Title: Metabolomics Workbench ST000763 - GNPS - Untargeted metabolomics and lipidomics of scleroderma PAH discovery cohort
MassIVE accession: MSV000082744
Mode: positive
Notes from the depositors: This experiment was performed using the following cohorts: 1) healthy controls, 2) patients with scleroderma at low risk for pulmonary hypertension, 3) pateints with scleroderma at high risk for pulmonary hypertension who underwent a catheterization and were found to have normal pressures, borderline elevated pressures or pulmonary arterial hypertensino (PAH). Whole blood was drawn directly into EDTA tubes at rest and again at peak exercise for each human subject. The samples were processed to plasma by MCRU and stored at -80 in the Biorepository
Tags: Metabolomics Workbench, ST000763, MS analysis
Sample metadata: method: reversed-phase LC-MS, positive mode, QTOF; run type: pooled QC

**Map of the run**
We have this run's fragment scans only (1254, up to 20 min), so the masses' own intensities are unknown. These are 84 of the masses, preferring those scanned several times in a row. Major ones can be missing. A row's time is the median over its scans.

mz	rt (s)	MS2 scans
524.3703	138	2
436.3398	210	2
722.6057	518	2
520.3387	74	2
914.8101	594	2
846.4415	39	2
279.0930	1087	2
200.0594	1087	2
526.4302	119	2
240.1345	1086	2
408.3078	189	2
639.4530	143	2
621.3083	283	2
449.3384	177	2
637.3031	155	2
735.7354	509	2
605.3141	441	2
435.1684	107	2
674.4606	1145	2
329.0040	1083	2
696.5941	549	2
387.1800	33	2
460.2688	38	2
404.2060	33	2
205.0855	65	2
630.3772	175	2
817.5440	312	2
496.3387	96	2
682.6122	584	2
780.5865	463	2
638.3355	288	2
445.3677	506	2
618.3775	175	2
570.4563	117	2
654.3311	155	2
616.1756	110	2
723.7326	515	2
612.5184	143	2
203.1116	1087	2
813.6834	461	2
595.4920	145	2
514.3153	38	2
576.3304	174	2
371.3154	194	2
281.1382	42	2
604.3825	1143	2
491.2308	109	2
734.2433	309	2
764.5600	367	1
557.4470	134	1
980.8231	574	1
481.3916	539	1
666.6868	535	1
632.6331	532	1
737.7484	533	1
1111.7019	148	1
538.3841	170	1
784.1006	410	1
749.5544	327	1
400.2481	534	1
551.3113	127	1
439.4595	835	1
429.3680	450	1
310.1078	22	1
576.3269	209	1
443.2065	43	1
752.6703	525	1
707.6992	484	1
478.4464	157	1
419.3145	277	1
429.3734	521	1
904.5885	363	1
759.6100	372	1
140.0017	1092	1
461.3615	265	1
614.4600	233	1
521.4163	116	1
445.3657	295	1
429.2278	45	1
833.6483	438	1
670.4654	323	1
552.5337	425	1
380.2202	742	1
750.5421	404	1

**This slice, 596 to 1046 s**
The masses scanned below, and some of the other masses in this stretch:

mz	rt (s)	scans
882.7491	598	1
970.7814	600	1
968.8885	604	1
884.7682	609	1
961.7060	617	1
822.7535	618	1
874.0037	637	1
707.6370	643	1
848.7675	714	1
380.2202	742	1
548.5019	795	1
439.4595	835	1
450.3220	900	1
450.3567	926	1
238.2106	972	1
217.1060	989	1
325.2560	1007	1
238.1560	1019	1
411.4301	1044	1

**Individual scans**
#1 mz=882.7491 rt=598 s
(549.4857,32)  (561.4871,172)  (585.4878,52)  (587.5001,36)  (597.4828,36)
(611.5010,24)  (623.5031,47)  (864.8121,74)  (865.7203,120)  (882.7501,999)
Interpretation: The ion is C56H100NO6+. (p = 0.99). Class: Glycerolipids.
Annotated peaks: 882.7501 C56H100NO6+ precursor; 623.5031 C41H67O4+; 611.5010 C40H67O4+; 585.4878 C38H65O4+; 561.4871 C36H65O4+; 549.4857 C35H65O4+

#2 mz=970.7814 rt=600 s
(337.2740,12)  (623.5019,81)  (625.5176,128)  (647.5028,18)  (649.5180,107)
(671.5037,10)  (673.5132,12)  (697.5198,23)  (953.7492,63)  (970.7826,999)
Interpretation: The ion is C63H104NO6+. (p = 0.99). Class: Glycerolipids.
Annotated peaks: 970.7826 C63H104NO6+ precursor; 697.5198 C47H69O4+; 671.5037 C45H67O4+; 649.5180 C43H69O4+; 647.5028 C43H67O4+; 625.5176 C41H69O4+; 623.5019 C41H67O4+; 337.2740 C21H37O3+

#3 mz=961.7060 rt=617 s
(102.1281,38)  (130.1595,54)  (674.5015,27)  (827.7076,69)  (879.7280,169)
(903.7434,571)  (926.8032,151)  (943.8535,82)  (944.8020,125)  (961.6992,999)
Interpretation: Small ions: 130.1595 C8H20N+, 102.1281 C6H16N+.

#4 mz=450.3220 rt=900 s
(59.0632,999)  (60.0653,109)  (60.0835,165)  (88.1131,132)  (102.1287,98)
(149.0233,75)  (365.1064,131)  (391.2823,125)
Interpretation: Small ions: 102.1287 C6H16N+, 88.1131 C5H14N+.

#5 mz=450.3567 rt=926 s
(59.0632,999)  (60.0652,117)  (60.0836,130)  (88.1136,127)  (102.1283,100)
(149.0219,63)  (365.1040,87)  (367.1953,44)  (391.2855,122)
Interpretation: Neutral losses: C3H9N to 391.2855. Small ions: 102.1283 C6H16N+.

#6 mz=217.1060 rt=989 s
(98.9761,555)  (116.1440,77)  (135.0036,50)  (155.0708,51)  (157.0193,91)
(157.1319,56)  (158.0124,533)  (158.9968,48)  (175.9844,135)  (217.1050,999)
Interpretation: Small ions: 155.0708 C8H11O3+.

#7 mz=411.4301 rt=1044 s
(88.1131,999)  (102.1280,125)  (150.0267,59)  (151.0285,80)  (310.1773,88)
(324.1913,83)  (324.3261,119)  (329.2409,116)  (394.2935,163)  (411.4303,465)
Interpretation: Likely formula C26H55N2O ([M]+, ion C26H55N2O+). (p = 0.73). Class: Fatty Acyls.
Annotated peaks: 411.4303 C26H55N2O+ precursor; 324.3261 C21H42NO+; 102.1280 C6H16N+; 88.1131 C5H14N+
Ranked candidates for C26H55N2O [M]+: dimethyl-[3-(octadecanoylamino)propyl]-propylazanium, CCCCCCCCCCCCCCCCCC(=O)NCCC[N+](C)(C)CCC, p=0.19; diethyl-methyl-[3-(octadecanoylamino)propyl]azanium, CCCCCCCCCCCCCCCCCC(=O)NCCC[N+](C)(CC)CC, p=0.16; CCCCCCCCCCCCCCCCCC(=O)NC(CC)[N+](C)(C)CCC (in silico), p=0.04; none of these, p=0.61

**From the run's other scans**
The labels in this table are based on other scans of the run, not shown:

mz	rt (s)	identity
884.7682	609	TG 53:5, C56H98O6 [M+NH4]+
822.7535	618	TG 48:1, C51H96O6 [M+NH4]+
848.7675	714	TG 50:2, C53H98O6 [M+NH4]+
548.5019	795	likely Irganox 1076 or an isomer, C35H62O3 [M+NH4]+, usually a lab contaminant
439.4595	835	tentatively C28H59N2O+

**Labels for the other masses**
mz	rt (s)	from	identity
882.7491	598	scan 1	C56H100NO6+
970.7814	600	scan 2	C63H104NO6+
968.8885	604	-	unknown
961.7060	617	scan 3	unknown
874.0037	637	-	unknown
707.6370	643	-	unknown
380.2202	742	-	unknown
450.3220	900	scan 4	unknown
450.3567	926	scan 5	unknown
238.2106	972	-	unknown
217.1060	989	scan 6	unknown
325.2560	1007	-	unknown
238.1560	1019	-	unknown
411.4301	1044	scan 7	probably C26H55N2O [M]+